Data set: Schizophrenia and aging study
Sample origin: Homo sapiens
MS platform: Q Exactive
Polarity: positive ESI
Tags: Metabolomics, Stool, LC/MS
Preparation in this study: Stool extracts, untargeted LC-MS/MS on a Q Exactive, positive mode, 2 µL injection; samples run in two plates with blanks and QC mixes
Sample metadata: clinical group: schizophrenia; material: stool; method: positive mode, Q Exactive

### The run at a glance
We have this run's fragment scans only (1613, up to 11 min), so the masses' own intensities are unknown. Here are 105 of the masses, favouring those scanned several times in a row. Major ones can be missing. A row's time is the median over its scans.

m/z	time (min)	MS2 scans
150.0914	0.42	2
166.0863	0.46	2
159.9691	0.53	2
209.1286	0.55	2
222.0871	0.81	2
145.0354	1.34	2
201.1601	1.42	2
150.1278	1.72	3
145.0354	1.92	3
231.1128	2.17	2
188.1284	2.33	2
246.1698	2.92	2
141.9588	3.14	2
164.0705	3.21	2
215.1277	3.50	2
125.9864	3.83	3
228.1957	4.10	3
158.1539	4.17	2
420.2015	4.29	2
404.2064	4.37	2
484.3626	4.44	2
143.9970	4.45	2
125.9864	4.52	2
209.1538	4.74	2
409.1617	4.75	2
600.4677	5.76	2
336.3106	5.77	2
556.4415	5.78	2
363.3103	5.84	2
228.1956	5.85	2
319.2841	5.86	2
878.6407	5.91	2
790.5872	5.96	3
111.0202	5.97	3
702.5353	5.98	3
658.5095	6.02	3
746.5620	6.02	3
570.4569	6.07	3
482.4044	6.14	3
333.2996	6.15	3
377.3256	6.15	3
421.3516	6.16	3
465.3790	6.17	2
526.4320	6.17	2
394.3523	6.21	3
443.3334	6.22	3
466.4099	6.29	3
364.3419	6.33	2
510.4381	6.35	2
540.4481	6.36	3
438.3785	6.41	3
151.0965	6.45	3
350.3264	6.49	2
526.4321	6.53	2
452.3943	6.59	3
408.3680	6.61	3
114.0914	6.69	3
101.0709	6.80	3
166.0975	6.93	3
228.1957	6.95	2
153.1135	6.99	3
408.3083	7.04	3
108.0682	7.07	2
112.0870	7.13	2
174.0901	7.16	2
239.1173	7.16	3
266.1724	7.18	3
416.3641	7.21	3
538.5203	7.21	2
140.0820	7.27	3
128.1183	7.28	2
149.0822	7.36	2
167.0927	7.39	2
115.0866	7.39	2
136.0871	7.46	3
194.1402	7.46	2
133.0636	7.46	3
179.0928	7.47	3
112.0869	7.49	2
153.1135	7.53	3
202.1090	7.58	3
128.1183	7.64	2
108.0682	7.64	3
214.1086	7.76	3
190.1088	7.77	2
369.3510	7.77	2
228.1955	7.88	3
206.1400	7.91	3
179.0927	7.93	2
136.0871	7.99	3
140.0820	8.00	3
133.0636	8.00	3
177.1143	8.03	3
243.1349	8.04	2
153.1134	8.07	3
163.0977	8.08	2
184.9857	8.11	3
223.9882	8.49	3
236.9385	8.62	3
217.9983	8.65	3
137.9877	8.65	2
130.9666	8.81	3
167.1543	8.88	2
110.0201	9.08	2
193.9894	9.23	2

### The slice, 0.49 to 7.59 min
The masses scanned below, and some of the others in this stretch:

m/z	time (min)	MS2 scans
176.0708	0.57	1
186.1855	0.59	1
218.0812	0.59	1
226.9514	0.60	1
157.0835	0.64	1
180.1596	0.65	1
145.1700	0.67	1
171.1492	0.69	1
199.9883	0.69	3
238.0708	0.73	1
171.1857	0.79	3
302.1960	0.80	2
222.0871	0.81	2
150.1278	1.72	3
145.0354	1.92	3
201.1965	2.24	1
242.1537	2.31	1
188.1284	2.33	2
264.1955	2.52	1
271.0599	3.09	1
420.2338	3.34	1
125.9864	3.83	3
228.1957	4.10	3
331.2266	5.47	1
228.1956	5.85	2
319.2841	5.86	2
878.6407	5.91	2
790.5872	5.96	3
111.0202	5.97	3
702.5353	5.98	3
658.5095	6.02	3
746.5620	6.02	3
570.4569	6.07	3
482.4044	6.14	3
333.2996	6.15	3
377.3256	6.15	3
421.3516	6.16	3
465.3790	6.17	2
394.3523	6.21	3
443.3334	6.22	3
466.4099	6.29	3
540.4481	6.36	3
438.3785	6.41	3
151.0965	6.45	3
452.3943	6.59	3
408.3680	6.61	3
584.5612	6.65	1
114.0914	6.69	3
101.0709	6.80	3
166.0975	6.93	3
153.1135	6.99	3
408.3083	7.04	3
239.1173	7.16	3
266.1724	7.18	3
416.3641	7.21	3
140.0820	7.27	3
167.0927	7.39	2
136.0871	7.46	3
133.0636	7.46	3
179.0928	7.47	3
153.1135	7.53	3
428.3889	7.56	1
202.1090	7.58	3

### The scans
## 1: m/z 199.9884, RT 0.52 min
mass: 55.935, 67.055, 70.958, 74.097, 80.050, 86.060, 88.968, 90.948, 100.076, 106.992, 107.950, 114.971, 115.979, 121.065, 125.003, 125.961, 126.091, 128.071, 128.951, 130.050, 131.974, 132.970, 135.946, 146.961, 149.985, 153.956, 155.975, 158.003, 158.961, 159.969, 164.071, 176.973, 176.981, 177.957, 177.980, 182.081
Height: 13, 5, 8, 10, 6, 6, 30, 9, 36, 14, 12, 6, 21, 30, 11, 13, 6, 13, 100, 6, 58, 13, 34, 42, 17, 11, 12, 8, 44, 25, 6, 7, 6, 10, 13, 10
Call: Likely inorganic or metal-containing ion. Estimated probability 0.80.

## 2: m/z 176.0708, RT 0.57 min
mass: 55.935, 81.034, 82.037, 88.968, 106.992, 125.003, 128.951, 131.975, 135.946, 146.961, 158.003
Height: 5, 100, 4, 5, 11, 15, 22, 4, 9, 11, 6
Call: Best ion formula, uncertain: C10H10NO2+. Estimated probability 0.50.
Peak assignments:
- 81.034 C5H5O+ (C5H5NO lost)

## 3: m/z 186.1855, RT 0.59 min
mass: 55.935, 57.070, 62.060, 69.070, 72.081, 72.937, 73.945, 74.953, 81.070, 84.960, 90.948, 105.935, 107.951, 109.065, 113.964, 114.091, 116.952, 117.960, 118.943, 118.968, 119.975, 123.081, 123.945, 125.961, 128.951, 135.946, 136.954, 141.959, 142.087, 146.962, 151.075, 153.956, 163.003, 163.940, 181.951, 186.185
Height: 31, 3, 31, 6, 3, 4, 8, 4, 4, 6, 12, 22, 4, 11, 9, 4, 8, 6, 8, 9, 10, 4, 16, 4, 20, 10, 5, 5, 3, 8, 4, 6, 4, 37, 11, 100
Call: Best ion formula, uncertain: C11H24NO+. This spectrum alone may not be enough to confirm it. Some main peaks are unassigned, so the spectrum may be mixed.

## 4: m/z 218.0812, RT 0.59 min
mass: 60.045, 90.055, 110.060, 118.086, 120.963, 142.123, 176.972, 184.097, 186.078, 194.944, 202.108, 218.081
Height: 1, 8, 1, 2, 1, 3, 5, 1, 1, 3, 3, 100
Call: Best ion formula, uncertain: C12H12NO3+. This scan alone may not settle the call.

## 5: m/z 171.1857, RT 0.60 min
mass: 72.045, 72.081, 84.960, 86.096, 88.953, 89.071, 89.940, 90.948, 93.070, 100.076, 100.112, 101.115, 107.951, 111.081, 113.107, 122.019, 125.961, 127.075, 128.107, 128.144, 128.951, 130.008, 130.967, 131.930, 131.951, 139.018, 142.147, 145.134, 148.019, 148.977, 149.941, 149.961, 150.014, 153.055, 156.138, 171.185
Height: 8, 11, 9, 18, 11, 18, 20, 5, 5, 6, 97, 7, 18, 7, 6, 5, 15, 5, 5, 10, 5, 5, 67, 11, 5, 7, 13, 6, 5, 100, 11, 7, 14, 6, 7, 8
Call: C10H23N2+; most likely C10H22N2 as [M+H]+. No structure assigned. Some main peaks are unassigned, so the spectrum may be mixed.

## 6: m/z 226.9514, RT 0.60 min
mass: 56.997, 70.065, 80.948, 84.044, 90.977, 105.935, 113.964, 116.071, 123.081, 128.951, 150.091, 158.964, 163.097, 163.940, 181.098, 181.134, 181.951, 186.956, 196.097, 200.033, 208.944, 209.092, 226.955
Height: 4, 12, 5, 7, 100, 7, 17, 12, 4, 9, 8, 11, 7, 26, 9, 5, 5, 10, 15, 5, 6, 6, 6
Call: Likely salt cluster ion. Estimated probability 0.80.

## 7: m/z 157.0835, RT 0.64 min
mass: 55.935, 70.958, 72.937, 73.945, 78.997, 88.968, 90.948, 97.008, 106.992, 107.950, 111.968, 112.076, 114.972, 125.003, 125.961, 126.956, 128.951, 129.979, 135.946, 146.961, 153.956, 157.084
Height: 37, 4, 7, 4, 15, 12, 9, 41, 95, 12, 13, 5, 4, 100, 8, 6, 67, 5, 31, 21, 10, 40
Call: Best ion formula, uncertain: C6H14NaO3+. This ion alone may not settle the call. Some main peaks are unassigned, so the spectrum may be mixed.

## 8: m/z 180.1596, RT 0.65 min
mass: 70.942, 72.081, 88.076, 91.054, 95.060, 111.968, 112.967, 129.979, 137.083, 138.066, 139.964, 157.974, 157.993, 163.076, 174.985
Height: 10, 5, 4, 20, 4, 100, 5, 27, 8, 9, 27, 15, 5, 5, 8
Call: Likely inorganic or metal-containing ion. Estimated probability 0.80.

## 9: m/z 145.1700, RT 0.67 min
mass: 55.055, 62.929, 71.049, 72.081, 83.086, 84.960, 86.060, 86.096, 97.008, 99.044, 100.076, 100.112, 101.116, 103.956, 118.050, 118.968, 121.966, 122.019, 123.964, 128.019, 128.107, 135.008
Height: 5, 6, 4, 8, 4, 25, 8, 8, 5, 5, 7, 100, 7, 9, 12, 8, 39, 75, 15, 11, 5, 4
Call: C8H21N2+; most likely C8H20N2 as [M+H]+. No structure assigned. Some main peaks are unassigned, so the spectrum may be mixed.

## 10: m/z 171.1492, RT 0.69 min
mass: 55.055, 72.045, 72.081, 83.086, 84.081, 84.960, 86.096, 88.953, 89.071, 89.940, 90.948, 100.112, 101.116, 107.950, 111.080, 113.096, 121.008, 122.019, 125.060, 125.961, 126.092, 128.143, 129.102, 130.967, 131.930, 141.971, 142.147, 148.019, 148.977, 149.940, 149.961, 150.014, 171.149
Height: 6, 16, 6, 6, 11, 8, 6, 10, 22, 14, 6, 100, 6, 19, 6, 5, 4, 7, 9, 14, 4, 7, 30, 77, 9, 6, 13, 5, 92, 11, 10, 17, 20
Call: C9H19N2O+; most likely C9H18N2O as [M+H]+. No structure assigned. Some main peaks are unassigned, so the spectrum may be mixed.

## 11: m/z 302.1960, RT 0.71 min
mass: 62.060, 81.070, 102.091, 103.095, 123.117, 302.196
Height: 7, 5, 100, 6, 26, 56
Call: [M+H]+ of C15H27NO5; best candidate, uncertain: CC1(C)CC(OC(=O)CCC(=O)O)CC(C)(C)N1CCO. Estimated probability 0.66.
Peak assignments:
- 62.060 C2H8NO+
- 81.070 C6H9+
- 102.091 C5H12NO+
- 123.117 C9H15+
- 302.196 C15H28NO5+ (precursor)
Ranked candidates for C15H27NO5 [M+H]+:
- CC1(C)CC(OC(=O)CCC(=O)O)CC(C)(C)N1CCO 0.66
- CC1(C)CC(O)CC(C)(C)N1CCOC(=O)CCC(=O)O 0.05
- CCON1C(C)(C)CC(OC(=O)CCC(=O)O)CC1(C)C 0.04
- CC(O)N1C(C)(C)CC(OC(=O)CCC(=O)O)CC1(C)C 0.03
- other 0.22

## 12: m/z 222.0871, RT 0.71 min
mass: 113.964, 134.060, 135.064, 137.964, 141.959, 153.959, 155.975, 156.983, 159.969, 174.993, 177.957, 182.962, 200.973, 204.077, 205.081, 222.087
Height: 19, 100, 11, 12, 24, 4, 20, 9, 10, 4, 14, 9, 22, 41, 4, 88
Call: Best ion formula, uncertain: C10H12N3O3+. This spectrum alone may not be enough to confirm it. Estimated probability 0.77.
Peak assignments:
- 134.060 C8H8NO+ (C2H4N2O2 lost)
- 204.077 C10H10N3O2+ (H2O lost)
- 222.087 C10H12N3O3+ (precursor)
Ranked candidates for C10H11N3O3 [M+H]+:
- phorbatopsin B, NC1=NC(=O)C(C(O)c2ccc(O)cc2)N1 0.12
- other 0.88

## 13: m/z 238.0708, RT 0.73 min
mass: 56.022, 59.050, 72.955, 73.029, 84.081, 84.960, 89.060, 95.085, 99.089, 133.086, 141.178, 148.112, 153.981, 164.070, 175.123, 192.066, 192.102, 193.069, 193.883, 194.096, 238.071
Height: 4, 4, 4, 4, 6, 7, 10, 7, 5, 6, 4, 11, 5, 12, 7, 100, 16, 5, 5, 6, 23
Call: C11H12NO5+; most likely C11H11NO5 as [M+H]+. No structure assigned. Estimated probability 0.88.
Peak assignments:
- 59.050 C3H7O+
- 73.029 C3H5O2+
- 164.070 C9H10NO2+ (C2H2O3 lost)
- 192.066 C10H10NO3+ (CH2O2 lost)
- 238.071 C11H12NO5+ (precursor)

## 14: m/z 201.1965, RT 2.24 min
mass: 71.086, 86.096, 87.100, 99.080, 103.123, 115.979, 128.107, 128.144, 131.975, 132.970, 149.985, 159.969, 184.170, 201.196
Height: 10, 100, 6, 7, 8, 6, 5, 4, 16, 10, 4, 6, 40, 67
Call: [M+H]+ of C11H24N2O; a weak lead is N-(5-aminopentyl)hexanamide, CCCCCC(=O)NCCCCCN or something close to it. The candidate was generated in silico. Estimated probability 0.54.
Peak assignments:
- 71.086 C5H11+
- 86.096 C5H12N+
- 99.080 C6H11O+
- 103.123 C5H15N2+ (C6H10O lost)
- 128.107 C7H14NO+ (C4H11N lost)
- 128.144 C8H18N+ (C3H7NO lost)
- 184.170 C11H22NO+ (NH3 lost)
- 201.196 C11H25N2O+ (precursor)

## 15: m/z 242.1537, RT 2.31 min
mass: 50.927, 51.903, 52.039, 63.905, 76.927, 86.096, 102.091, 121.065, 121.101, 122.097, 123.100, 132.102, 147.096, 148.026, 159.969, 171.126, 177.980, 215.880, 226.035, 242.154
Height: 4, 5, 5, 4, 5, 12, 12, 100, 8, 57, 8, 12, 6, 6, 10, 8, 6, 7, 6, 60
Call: Ranked ion formulas (unconfirmed): C16H20NO+ 0.85. The first would be C16H19NO as [M+H]+. Under C16H20NO+: assigned product ions: 122.097 C8H12N+, 121.101 C9H13+, 121.065 C8H9O+, 102.091 C5H12NO+, 86.096 C5H12N+. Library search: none.

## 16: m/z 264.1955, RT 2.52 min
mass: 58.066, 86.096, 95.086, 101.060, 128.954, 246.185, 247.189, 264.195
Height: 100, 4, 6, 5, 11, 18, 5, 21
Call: Likely Desvenlafaxine, CN(C)CC(c1ccc(O)cc1)C1(O)CCCCC1 (C16H25NO2, [M+H]+). Estimated probability 0.89.
Peak assignments:
- 58.066 C3H8N+ dimethyliminium
- 86.096 C5H12N+
- 95.086 C7H11+
- 101.060 C5H9O2+
- 246.185 C16H24NO+ (H2O lost)
- 264.195 C16H26NO2+ (precursor)
Ranked candidates for C16H25NO2 [M+H]+:
- Desvenlafaxine, CN(C)CC(c1ccc(O)cc1)C1(O)CCCCC1 0.89
- other 0.11

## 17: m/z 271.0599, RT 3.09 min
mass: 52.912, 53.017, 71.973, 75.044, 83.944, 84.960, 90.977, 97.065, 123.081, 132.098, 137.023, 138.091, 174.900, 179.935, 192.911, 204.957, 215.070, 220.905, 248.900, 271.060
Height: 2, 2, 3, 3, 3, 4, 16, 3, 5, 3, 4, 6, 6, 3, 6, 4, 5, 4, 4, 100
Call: Ion formula C15H11O5+; adduct and structure open. This scan alone may not settle the call.

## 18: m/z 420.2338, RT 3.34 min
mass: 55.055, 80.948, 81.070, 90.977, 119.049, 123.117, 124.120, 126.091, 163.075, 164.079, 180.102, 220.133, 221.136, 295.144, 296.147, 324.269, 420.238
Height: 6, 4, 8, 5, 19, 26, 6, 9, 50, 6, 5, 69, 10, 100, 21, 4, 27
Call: Small ions: 126.091 C7H12NO+, 123.117 C9H15+, 81.070 C6H9+, 55.055 C4H7+. Ranked ion formulas (unconfirmed): C18H34N3O8+ 0.09. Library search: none.

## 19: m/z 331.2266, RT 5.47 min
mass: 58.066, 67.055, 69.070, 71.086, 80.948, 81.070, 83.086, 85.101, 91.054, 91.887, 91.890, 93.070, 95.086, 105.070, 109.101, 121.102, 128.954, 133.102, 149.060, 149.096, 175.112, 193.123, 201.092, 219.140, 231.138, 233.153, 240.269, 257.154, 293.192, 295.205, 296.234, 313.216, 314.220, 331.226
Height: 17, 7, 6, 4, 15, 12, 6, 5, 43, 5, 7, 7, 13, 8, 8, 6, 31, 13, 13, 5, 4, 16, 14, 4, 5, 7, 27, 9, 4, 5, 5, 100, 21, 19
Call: [M+H]+ of C21H30O3; a weak lead is 11-Hydroxy-THC, CCCCCc1cc(O)c2c(c1)OC(C)(C)C1CCC(CO)=CC21 or something close to it. Estimated probability 0.51.
Peak assignments:
- 67.055 C5H7+
- 69.070 C5H9+
- 71.086 C5H11+
- 81.070 C6H9+
- 83.086 C6H11+
- 85.101 C6H13+
- 91.054 C7H7+
- 93.070 C7H9+
- 95.086 C7H11+
- 105.070 C8H9+
- 109.101 C8H13+
- 121.102 C9H13+
- 133.102 C10H13+
- 149.060 C9H9O2+
- 149.096 C10H13O+
- 175.112 C12H15O+
- 193.123 C12H17O2+
- 201.092 C13H13O2+
- 231.138 C15H19O2+
- 233.153 C15H21O2+ (C6H10O lost)
- 257.154 C17H21O2+ (C4H10O lost)
- 295.205 C21H27O+ (2 H2O lost)
- 313.216 C21H29O2+ (H2O lost)
- 331.226 C21H31O3+ (precursor)
Ranked candidates for C21H30O3 [M+H]+:
- 11-Hydroxy-THC, CCCCCc1cc(O)c2c(c1)OC(C)(C)C1CCC(CO)=CC21 0.16
- 7-Hydroxycannabidiol, C=C(C)C1CCC(CO)=CC1c1c(O)cc(CCCCC)cc1O 0.13
- 8-Hydroxy-delta-9-THC, CCCCCc1cc(O)c2c(c1)OC(C)(C)C1CC(O)C(C)=CC21 0.12
- 6beta-hydroxycannabidiol, C=C(C)C1CC(O)C(C)=CC1c1c(O)cc(CCCCC)cc1O 0.08
- CCCCCc1cc(O)c2c(c1)OC(C)(C)C1CC=C(C)C(O)C21 0.05
- other 0.46

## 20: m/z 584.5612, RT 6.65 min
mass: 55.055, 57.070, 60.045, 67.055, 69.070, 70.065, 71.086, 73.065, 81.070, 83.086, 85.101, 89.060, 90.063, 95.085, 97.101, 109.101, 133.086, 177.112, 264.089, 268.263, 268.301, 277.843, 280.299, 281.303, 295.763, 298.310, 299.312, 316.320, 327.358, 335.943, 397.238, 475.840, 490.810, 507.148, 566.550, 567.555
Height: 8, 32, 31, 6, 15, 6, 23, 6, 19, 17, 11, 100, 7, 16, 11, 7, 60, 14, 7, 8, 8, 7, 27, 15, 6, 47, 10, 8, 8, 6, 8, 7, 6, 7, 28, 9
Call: Small ions: 133.086 C6H13O3+, 109.101 C8H13+, 97.101 C7H13+, 95.085 C7H11+, 89.060 C4H9O2+, 85.101 C6H13+, 83.086 C6H11+, 81.070 C6H9+, 73.065 C4H9O+, 71.086 C5H11+, 70.065 C4H8N+, 69.070 C5H9+, 67.055 C5H7+, 60.045 C2H6NO+, 57.070 C4H9+, 55.055 C4H7+. No confident formula. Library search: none.

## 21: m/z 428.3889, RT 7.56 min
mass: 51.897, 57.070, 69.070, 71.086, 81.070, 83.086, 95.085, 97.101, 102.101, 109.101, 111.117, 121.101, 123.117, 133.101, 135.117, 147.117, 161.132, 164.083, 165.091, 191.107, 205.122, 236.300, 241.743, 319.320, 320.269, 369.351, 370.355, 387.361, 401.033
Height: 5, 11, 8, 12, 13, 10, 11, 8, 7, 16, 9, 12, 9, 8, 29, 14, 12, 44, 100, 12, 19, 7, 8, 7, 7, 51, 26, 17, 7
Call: Small ions: 161.132 C12H17+, 147.117 C11H15+, 135.117 C10H15+, 133.101 C10H13+, 123.117 C9H15+, 121.101 C9H13+, 111.117 C8H15+, 109.101 C8H13+, 97.101 C7H13+, 95.085 C7H11+, 83.086 C6H11+, 81.070 C6H9+, 71.086 C5H11+, 69.070 C5H9+, 57.070 C4H9+. No confident formula. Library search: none.

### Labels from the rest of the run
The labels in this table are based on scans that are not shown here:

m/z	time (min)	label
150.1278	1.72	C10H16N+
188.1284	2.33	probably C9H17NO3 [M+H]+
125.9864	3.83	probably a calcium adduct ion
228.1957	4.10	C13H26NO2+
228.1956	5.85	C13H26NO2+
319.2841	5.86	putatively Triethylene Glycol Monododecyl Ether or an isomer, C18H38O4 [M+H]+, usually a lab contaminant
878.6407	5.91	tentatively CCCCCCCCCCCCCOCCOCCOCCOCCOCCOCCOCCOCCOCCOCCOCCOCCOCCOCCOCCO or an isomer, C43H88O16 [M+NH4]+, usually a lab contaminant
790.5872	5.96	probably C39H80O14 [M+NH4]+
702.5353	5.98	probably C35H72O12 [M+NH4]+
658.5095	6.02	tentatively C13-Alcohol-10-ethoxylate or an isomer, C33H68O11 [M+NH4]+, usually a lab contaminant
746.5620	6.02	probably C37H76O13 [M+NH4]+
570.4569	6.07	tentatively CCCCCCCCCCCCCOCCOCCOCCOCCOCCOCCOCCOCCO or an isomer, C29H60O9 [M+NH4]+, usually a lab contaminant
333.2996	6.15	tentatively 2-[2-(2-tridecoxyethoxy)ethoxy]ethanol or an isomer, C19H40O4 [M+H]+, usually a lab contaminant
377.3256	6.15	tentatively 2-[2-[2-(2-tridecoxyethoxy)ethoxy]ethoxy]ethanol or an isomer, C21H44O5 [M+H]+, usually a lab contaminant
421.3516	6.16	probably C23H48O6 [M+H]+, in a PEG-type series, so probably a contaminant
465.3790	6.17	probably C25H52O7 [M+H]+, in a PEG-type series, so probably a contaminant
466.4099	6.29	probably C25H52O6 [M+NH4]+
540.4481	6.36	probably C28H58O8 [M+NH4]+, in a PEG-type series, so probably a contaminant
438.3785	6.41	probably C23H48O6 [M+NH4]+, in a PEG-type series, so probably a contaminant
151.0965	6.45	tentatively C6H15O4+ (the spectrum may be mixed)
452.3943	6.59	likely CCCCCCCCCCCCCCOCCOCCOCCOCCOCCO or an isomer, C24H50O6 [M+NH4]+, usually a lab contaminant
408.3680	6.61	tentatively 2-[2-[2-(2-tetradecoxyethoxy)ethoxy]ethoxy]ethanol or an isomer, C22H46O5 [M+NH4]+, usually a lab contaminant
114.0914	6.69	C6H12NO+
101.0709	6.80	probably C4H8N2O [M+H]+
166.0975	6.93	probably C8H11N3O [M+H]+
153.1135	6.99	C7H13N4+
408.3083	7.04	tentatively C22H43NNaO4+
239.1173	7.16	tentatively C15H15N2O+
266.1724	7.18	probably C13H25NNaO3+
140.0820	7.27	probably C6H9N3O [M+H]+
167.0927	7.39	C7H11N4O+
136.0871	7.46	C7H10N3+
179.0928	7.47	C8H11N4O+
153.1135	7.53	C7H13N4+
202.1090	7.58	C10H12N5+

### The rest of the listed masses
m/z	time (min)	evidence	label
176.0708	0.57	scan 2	tentatively C10H10NO2+
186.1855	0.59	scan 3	tentatively C11H24NO+ (the spectrum may be mixed)
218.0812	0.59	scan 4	tentatively C12H12NO3+
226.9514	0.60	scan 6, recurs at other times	probably a salt cluster ion (perhaps background, or a peak's tail)
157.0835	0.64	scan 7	tentatively C6H14NaO3+ (the spectrum may be mixed)
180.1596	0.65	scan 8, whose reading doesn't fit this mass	unknown
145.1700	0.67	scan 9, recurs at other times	probably C8H20N2 [M+H]+ (the spectrum may be mixed) (perhaps background, or a peak's tail)
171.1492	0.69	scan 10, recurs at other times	probably C9H18N2O [M+H]+ (the spectrum may be mixed) (perhaps background, or a peak's tail)
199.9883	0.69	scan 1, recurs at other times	probably an inorganic or metal-containing ion (perhaps background, or a peak's tail)
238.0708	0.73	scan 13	probably C11H11NO5 [M+H]+
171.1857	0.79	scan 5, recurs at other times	probably C10H22N2 [M+H]+ (the spectrum may be mixed) (perhaps background, or a peak's tail)
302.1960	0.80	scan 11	tentatively CC1(C)CC(OC(=O)CCC(=O)O)CC(C)(C)N1CCO, C15H27NO5 [M+H]+, usually a lab contaminant
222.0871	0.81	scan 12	tentatively C10H12N3O3+
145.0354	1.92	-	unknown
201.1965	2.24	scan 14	tentatively N-(5-aminopentyl)hexanamide or an isomer, C11H24N2O [M+H]+
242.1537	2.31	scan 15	unknown
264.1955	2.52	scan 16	likely Desvenlafaxine, C16H25NO2 [M+H]+
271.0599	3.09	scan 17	probably C15H11O5+
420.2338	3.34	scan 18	unknown
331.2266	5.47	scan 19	tentatively 11-Hydroxy-THC or an isomer, C21H30O3 [M+H]+
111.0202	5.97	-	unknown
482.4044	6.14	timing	probably [M+NH4]+ of the molecule that gives 465.3790 (C25H52O7), in a PEG-type series, so probably a contaminant
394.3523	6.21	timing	probably [M+NH4]+ of the molecule that gives 377.3256 (C21H44O5), usually a lab contaminant
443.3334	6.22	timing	probably [M+Na]+ of the molecule that gives 421.3516 (C23H48O6), in a PEG-type series, so probably a contaminant
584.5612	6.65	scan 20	unknown
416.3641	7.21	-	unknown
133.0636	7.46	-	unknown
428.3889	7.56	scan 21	unknown

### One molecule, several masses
- At 6.15 min, 2 masses probably come from one molecule, tentatively 2-[2-[2-(2-tridecoxyethoxy)ethoxy]ethoxy]ethanol or an isomer (C21H44O5), usually a lab contaminant: 377.3256 [M+H]+ and 394.3523 [M+NH4]+.
- At 6.16 min, 2 masses probably come from one molecule, C23H48O6, in a PEG-type series, so probably a contaminant: 421.3516 [M+H]+ and 443.3334 [M+Na]+.
- At 6.17 min, 2 masses probably come from one molecule, C25H52O7, in a PEG-type series, so probably a contaminant: 465.3790 [M+H]+ and 482.4044 [M+NH4]+.